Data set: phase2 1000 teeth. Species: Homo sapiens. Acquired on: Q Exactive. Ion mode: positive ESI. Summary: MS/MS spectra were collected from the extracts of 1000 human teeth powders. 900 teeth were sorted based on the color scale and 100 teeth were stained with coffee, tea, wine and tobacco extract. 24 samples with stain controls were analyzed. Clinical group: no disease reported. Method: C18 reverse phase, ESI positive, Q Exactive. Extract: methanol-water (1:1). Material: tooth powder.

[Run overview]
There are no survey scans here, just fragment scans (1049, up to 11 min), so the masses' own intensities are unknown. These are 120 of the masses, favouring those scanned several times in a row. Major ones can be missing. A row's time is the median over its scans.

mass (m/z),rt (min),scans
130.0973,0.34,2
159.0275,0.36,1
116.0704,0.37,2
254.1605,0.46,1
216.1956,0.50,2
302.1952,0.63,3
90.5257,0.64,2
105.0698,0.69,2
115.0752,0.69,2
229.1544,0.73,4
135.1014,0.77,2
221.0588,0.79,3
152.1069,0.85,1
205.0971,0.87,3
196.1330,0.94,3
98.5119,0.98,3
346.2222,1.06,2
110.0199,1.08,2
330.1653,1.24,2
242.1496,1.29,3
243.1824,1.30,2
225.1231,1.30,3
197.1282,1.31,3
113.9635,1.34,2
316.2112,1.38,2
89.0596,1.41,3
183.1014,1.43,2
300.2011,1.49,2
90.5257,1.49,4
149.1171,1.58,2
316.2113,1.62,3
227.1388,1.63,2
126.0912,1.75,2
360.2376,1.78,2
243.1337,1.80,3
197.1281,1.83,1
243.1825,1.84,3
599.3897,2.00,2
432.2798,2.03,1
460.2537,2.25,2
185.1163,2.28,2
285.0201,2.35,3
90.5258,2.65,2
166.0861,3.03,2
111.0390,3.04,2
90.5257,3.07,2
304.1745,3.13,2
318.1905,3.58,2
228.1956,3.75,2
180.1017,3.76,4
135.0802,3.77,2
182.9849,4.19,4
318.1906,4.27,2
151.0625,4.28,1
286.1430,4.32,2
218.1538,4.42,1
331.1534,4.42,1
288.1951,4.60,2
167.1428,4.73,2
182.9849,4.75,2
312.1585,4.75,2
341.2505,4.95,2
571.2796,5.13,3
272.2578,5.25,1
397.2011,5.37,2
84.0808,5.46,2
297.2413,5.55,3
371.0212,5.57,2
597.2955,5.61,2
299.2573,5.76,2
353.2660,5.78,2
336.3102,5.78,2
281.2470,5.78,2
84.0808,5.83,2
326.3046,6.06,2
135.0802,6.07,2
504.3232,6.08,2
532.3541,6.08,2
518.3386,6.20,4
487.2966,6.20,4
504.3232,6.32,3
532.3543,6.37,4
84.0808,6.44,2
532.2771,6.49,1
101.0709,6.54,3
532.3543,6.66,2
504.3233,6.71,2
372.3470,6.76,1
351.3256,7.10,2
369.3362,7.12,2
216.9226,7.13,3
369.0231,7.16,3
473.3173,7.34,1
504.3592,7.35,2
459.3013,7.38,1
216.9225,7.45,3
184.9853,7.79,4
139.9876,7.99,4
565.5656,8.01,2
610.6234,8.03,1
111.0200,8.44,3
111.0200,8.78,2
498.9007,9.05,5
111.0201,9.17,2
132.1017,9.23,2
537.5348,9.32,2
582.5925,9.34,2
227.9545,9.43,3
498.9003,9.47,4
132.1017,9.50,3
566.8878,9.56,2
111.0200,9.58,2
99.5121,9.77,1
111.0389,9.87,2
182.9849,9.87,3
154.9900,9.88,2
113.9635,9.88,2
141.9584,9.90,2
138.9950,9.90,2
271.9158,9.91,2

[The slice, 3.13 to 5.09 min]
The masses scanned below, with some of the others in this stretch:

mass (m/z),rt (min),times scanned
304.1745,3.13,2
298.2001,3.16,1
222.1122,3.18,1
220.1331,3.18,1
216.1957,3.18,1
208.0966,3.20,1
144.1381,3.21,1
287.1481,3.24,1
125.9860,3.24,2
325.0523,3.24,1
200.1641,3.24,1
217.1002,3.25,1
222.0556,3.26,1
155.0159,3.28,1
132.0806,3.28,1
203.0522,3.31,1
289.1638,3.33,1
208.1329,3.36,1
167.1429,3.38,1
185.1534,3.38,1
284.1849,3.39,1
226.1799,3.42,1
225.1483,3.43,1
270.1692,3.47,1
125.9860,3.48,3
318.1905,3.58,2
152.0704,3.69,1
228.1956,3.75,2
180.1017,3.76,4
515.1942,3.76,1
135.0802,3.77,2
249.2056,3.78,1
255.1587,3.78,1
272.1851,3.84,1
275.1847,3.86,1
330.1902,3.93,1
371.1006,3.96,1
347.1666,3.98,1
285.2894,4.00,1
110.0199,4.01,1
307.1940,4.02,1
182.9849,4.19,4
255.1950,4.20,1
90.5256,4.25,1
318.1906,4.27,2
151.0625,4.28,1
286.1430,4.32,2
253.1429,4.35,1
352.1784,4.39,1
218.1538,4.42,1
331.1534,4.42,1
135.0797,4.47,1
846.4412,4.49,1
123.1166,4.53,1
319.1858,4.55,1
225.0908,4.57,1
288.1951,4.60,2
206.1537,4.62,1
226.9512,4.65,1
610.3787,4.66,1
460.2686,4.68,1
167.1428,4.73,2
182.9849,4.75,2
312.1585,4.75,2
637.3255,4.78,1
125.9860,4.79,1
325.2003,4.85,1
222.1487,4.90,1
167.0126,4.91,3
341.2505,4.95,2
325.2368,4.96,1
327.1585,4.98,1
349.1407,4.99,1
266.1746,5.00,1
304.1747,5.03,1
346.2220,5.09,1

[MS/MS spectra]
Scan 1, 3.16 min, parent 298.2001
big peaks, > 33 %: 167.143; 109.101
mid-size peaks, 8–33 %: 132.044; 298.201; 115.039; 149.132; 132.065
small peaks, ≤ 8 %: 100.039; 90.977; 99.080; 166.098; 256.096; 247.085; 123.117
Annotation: Ion formula probably C16H28NO4+. Estimated probability 0.85.
Peak formulas, by exact mass: 298.201 = C16H28NO4+ precursor; 167.143 = C11H19O+; 149.132 = C11H17+; 132.065 = C5H10NO3+; 132.044 = C8H6NO+; 123.117 = C9H15+; 115.039 = C5H7O3+; 109.101 = C8H13+; 100.039 = C4H6NO2+; 99.080 = C6H11O+

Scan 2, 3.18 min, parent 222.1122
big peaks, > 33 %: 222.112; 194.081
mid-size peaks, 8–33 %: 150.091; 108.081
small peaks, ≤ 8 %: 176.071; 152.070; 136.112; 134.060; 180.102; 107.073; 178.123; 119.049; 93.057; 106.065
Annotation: [M+H]+ of C12H15NO3; best candidate, uncertain: ethyl 4-[acetyl(methyl)amino]benzoate, CCOC(=O)c1ccc(N(C)C(C)=O)cc1. Estimated probability 0.59. Class: Benzene and substituted derivatives.
Peak formulas, by exact mass: 222.112 = C12H16NO3+ precursor; 194.081 = C10H12NO3+; 180.102 = C10H14NO2+; 178.123 = C11H16NO+; 176.071 = C10H10NO2+; 152.070 = C8H10NO2+; 150.091 = C9H12NO+; 136.112 = C9H14N+; 134.060 = C8H8NO+; 119.049 = C8H7O+; 108.081 = C7H10N+; 106.065 = C7H8N+
Candidates for C12H15NO3 [M+H]+, with the chance of each: ethyl 4-[acetyl(methyl)amino]benzoate, CCOC(=O)c1ccc(N(C)C(C)=O)cc1: 0.59; other: 0.41

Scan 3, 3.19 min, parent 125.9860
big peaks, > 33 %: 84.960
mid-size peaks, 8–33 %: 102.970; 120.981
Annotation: Probably not a sample metabolite as such: calcium adduct ion, CaC3H4NO2+. Estimated probability 0.65.

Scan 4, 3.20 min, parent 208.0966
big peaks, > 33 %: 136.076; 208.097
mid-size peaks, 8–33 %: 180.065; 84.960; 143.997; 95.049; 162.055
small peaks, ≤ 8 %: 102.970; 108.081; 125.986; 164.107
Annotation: Likely formula C11H13NO3 ([M+H]+, ion C11H14NO3+). Estimated probability 0.75.
Peak formulas, by exact mass: 208.097 = C11H14NO3+ precursor; 180.065 = C9H10NO3+; 164.107 = C10H14NO+; 162.055 = C9H8NO2+; 136.076 = C8H10NO+; 108.081 = C7H10N+; 95.049 = C6H7O+
Candidates for C11H13NO3 [M+H]+, with the chance of each: ethyl 4-[formyl(methyl)amino]benzoate, CCOC(=O)c1ccc(N(C)C=O)cc1: 0.29; ethyl N-(4-formylphenyl)-N-methylcarbamate, CCOC(=O)N(C)c1ccc(C=O)cc1: 0.04; other: 0.67

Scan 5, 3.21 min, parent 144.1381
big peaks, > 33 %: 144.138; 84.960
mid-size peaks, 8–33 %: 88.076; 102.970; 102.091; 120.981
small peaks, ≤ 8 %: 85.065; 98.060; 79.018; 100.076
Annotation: Composition C8H18NO+; not identified further. This scan alone may not settle the call.

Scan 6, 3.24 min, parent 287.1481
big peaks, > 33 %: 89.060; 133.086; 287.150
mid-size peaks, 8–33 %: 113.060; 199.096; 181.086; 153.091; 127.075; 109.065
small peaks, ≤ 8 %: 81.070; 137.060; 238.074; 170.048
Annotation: Ion formula probably C14H23O6+. The call may need more than this one scan. Estimated probability 0.50.
Peak formulas, by exact mass: 287.150 = C14H23O6+ precursor; 199.096 = C10H15O4+; 181.086 = C10H13O3+; 153.091 = C9H13O2+; 137.060 = C8H9O2+; 133.086 = C6H13O3+; 127.075 = C7H11O2+; 113.060 = C6H9O2+; 109.065 = C7H9O+; 89.060 = C4H9O2+; 81.070 = C6H9+

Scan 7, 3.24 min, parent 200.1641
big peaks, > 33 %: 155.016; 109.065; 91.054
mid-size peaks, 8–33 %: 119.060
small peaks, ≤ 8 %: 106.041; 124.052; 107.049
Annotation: Ion formula probably C11H22NO2+. Much of the strong signal is not assigned to this ion.

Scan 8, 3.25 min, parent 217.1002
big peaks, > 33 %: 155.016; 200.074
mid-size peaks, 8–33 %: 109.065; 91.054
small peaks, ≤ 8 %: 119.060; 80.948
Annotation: Composition C9H17N2O2S+; not identified further. Much of the strong signal is not assigned to this ion.

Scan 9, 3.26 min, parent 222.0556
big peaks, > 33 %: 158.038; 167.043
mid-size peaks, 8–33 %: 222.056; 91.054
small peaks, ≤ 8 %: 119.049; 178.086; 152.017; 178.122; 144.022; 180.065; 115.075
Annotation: Likely formula C9H13NO2S ([M+Na]+, ion C9H13NNaO2S+). Estimated probability 0.84. Class: Benzene and substituted derivatives. Another ion of the same compound would help confirm this.
Peak formulas, by exact mass: 222.056 = C9H13NNaO2S+ precursor; 152.017 = C7H6NOS+; 119.049 = C8H7O+; 115.075 = C6H11O2+; 91.054 = C7H7+

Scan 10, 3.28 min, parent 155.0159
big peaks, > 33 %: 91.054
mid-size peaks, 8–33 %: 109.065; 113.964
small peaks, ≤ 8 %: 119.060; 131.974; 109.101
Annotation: [M+H-H2O]+ of C7H8O3S; probably p-Toluenesulfonic acid, Cc1ccc(S(=O)(=O)O)cc1 or a near isomer. Estimated probability 0.72. Class: Benzene and substituted derivatives.
Peak formulas, by exact mass: 91.054 = C7H7+
Candidates for C7H8O3S [M+H-H2O]+, with the chance of each: p-Toluenesulfonic acid, Cc1ccc(S(=O)(=O)O)cc1: 0.40; 3-methylbenzenesulfonic acid, Cc1cccc(S(=O)(=O)O)c1: 0.07; other: 0.53

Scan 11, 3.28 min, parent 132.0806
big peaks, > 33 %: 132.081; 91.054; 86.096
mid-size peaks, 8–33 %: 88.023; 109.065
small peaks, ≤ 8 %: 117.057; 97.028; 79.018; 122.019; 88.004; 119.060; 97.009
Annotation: Composition C9H10N+; not identified further.

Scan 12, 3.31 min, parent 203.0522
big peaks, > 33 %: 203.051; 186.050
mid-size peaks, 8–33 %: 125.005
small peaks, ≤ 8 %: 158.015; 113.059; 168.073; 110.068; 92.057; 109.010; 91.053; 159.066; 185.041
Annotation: Likely Diphenylsulfoxide, [O-][S+](c1ccccc1)c1ccccc1 (C12H10OS, [M+H]+). Estimated probability 0.88.
Peak formulas, by exact mass: 203.051 = C12H11OS+ precursor; 186.050 = C12H10S+•; 185.041 = C12H9S+; 125.005 = C6H5OS+ (*[S+]([O-])c1ccccc1); 109.010 = C6H5S+; 91.053 = C7H7+
Candidates for C12H10OS [M+H]+, with the chance of each: Diphenylsulfoxide, [O-][S+](c1ccccc1)c1ccccc1: 0.88; other: 0.12

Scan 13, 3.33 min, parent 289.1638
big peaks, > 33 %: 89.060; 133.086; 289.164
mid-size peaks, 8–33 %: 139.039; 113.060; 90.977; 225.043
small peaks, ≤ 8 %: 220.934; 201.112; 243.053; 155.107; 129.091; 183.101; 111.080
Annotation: Likely formula C14H24O6 ([M+H]+, ion C14H25O6+). This scan alone may not settle the call. Estimated probability 0.85.
Peak formulas, by exact mass: 289.164 = C14H25O6+ precursor; 201.112 = C10H17O4+; 183.101 = C10H15O3+; 155.107 = C9H15O2+; 139.039 = C7H7O3+; 133.086 = C6H13O3+; 129.091 = C7H13O2+; 113.060 = C6H9O2+; 111.080 = C7H11O+; 89.060 = C4H9O2+

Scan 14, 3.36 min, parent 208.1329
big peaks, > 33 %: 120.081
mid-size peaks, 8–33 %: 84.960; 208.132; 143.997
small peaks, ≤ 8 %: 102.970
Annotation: Ion formula probably C12H18NO2+. Estimated probability 0.81.
Peak formulas, by exact mass: 208.132 = C12H18NO2+ precursor; 120.081 = C8H10N+

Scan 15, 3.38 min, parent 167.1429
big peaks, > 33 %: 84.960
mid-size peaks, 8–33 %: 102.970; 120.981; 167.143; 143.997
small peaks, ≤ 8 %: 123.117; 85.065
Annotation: Composition C11H19O+; not identified further. Another ion of the same compound would help confirm this. Much of the strong signal is not assigned to this ion.

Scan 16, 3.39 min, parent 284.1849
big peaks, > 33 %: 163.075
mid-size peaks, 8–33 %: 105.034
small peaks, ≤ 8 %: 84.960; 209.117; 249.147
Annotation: Ion formula probably C15H26NO4+. Much of the strong signal is not assigned to this ion.

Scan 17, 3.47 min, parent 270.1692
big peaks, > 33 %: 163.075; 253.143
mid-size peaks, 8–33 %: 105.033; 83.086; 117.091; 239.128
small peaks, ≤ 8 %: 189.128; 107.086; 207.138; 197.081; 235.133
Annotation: Likely formula C14H20O4 ([M+NH4]+, ion C14H24NO4+). Estimated probability 0.76.
Peak formulas, by exact mass: 253.143 = C14H21O4+; 239.128 = C13H19O4+; 235.133 = C14H19O3+; 207.138 = C13H19O2+; 197.081 = C10H13O4+; 189.128 = C13H17O+; 117.091 = C6H13O2+; 107.086 = C8H11+; 105.033 = C7H5O+; 83.086 = C6H11+

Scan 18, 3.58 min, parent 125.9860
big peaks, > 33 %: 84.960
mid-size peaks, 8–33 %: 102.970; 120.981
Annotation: Probably not a sample metabolite as such: calcium adduct ion, CaC3H4NO2+. Estimated probability 0.65.

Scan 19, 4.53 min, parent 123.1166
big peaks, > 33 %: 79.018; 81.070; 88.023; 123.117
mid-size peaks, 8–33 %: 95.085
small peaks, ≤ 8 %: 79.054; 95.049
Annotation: Composition C9H15+; not identified further. Much of the strong signal is not assigned to this ion.

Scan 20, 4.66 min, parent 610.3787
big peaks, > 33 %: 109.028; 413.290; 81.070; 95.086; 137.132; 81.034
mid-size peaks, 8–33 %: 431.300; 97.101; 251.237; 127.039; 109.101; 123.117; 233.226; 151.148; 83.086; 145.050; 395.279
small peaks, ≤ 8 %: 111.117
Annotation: Ion formula probably C29H56NO12+. Estimated probability 0.61.
Peak formulas, by exact mass: 431.300 = C23H43O7+; 413.290 = C23H41O6+; 251.237 = C17H31O+; 233.226 = C17H29+; 151.148 = C11H19+; 145.050 = C6H9O4+; 137.132 = C10H17+; 127.039 = C6H7O3+; 123.117 = C9H15+; 111.117 = C8H15+; 109.101 = C8H13+; 109.028 = C6H5O2+; 97.101 = C7H13+; 95.086 = C7H11+; 83.086 = C6H11+; 81.070 = C6H9+; 81.034 = C5H5O+

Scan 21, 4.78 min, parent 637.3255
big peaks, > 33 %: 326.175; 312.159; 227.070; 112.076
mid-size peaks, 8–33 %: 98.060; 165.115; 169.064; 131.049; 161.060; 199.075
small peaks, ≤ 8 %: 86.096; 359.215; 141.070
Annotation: Low-mass fragments fit 112.076 C6H10NO+, 98.060 C5H8NO+. Candidate ion formulas, none certain: C39H45N2O6+, score 0.10. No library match.

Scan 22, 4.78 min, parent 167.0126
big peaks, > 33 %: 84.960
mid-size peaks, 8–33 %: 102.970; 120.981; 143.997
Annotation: Reads as inorganic or metal-containing ion. Estimated probability 0.80.

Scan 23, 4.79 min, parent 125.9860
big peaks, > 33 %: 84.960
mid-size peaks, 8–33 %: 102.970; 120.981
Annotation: Probably not a sample metabolite as such: calcium adduct ion, CaC3H4NO2+. Estimated probability 0.65.

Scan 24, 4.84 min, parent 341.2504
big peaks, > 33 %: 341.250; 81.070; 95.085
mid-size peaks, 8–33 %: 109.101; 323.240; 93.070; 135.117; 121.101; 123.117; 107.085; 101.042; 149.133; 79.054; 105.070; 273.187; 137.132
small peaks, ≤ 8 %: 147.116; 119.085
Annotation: Ion formula probably C20H37O2S+. Estimated probability 0.73.
Peak formulas, by exact mass: 341.250 = C20H37O2S+ precursor; 323.240 = C20H35OS+; 273.187 = C15H29O2S+; 149.133 = C11H17+; 147.116 = C11H15+; 137.132 = C10H17+; 135.117 = C10H15+; 123.117 = C9H15+; 121.101 = C9H13+; 119.085 = C9H11+; 109.101 = C8H13+; 107.085 = C8H11+; 105.070 = C8H9+; 101.042 = C5H9S+; 95.085 = C7H11+; 93.070 = C7H9+; 81.070 = C6H9+; 79.054 = C6H7+
Candidates for C20H36O2S [M+H]+, with the chance of each: 2-(2-sulfanylethyl)octadeca-9,12-dienoic acid, CCCCCC=CCC=CCCCCCCC(CCS)C(=O)O: 0.04; 10-(3-octylthiiran-2-yl)dec-8-enoic acid, CCCCCCCCC1SC1CC=CCCCCCCC(=O)O: 0.03; 2-[(9Z,12Z)-octadeca-9,12-dienyl]sulfanylacetic acid, CCCCCC=CCC=CCCCCCCCCSCC(=O)O: 0.03; other: 0.90

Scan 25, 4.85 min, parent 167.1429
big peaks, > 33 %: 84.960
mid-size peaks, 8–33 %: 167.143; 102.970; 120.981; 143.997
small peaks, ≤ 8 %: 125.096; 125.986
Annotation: Composition C11H19O+; not identified further. Much of the strong signal is not assigned to this ion.

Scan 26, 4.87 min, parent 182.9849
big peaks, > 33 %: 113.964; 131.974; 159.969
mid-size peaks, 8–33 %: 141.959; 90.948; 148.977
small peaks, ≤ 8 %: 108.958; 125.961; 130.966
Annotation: Probably not a sample metabolite as such: iron adduct ion, FeC5H7N2O2+. Estimated probability 0.91.

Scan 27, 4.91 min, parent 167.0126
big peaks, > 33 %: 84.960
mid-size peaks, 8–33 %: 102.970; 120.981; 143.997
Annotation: Reads as inorganic or metal-containing ion. Estimated probability 0.80.

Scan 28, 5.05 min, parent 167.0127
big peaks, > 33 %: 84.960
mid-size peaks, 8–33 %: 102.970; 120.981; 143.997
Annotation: Reads as inorganic or metal-containing ion. Estimated probability 0.80.

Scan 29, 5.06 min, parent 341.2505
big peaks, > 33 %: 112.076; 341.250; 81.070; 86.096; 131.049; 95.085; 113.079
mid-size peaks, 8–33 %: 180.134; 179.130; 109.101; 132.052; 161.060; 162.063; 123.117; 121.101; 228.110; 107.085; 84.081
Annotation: Low-mass fragments fit 123.117 C9H15+, 121.101 C9H13+, 112.076 C6H10NO+, 109.101 C8H13+, 107.085 C8H11+, 95.085 C7H11+, 86.096 C5H12N+, 84.081 C5H10N+, 81.070 C6H9+. Possible markers: 86.096 (leucine or isoleucine immonium). No formula scored well. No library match.

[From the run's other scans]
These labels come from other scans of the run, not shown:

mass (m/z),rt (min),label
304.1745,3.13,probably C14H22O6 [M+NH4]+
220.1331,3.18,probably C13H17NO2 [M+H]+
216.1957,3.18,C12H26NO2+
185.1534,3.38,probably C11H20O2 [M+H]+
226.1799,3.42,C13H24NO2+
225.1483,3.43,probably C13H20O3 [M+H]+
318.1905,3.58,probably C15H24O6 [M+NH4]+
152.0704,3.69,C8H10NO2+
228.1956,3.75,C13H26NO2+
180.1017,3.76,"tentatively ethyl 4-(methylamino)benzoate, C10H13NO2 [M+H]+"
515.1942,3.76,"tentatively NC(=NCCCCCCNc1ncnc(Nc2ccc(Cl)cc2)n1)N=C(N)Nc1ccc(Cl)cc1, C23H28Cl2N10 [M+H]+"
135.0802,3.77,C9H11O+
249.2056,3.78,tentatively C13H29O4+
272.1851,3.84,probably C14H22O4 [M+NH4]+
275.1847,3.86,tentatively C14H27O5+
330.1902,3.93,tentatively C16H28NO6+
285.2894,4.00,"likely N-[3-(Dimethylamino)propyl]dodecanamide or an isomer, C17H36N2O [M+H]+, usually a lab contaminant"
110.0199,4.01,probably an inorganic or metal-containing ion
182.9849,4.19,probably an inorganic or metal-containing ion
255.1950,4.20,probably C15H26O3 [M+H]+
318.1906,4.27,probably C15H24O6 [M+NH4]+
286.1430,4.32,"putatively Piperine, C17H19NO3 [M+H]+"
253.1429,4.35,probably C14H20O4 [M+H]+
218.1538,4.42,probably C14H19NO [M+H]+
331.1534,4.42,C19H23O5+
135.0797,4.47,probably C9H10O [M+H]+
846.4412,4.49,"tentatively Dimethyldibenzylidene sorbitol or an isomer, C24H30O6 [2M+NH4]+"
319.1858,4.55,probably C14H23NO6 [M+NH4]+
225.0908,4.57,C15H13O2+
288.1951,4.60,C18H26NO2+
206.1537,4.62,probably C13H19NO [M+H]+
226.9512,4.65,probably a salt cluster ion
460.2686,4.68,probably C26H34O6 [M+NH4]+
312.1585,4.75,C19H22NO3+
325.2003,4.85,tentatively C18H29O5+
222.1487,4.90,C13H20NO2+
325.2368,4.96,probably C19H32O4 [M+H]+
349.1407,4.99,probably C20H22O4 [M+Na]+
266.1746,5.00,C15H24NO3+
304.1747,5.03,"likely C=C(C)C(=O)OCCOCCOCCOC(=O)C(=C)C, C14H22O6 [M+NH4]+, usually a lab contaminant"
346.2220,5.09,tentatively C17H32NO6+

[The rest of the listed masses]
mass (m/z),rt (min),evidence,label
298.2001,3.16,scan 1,tentatively C16H28NO4+
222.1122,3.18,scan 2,"tentatively ethyl 4-[acetyl(methyl)amino]benzoate, C12H15NO3 [M+H]+"
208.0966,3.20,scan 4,probably C11H13NO3 [M+H]+
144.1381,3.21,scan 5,probably C8H18NO+
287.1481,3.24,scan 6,tentatively C14H23O6+
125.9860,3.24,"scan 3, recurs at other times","probably a calcium adduct ion (perhaps background, or a peak's tail)"
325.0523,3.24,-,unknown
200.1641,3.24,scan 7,tentatively C11H22NO2+ (the spectrum may be mixed)
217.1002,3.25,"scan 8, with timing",probably [M+NH4]+ of the molecule that gives 222.0556 (C9H13NO2S)
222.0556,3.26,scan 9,probably C9H13NO2S [M+Na]+
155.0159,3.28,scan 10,"likely p-Toluenesulfonic acid or an isomer, C7H8O3S [M+H-H2O]+, usually a lab contaminant"
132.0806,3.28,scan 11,probably C9H10N+
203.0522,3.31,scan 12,"likely Diphenylsulfoxide, C12H10OS [M+H]+, usually a lab contaminant"
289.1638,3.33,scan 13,probably C14H24O6 [M+H]+
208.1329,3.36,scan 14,tentatively C12H18NO2+
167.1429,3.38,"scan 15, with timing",probably [M+H-H2O]+ of the molecule that gives 185.1534 (C11H20O2)
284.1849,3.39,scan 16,tentatively C15H26NO4+ (the spectrum may be mixed)
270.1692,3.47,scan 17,probably C14H20O4 [M+NH4]+
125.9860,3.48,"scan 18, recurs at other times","probably a calcium adduct ion (perhaps background, or a peak's tail)"
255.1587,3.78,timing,probably [M+H]+ of the molecule that gives 272.1851 (C14H22O4)
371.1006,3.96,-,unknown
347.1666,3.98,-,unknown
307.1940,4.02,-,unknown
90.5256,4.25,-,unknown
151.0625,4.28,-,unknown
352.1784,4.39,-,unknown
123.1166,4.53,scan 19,probably C9H15+ (the spectrum may be mixed)
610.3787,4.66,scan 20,tentatively C29H56NO12+
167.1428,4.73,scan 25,probably C11H19O+ (the spectrum may be mixed)
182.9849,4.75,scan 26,probably an iron adduct ion
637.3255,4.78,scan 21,unknown
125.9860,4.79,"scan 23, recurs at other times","probably a calcium adduct ion (perhaps background, or a peak's tail)"
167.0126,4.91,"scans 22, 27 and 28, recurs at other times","probably an inorganic or metal-containing ion (perhaps background, or a peak's tail)"
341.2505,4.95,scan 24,tentatively C20H37O2S+
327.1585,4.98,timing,probably [M+H]+ of the molecule that gives 349.1407 (C20H22O4)

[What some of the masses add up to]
- At 3.26 min, 2 masses probably come from one molecule, C9H13NO2S: 222.0556 [M+Na]+ and 217.1002 [M+NH4]+.
- At 3.38 min, 2 masses probably come from one molecule, C11H20O2: 185.1534 [M+H]+ and 167.1429 [M+H-H2O]+.
- At 3.84 min, 2 masses probably come from one molecule, C14H22O4: 272.1851 [M+NH4]+ and 255.1587 [M+H]+.
- At 4.99 min, 2 masses probably come from one molecule, C20H22O4: 349.1407 [M+Na]+ and 327.1585 [M+H]+.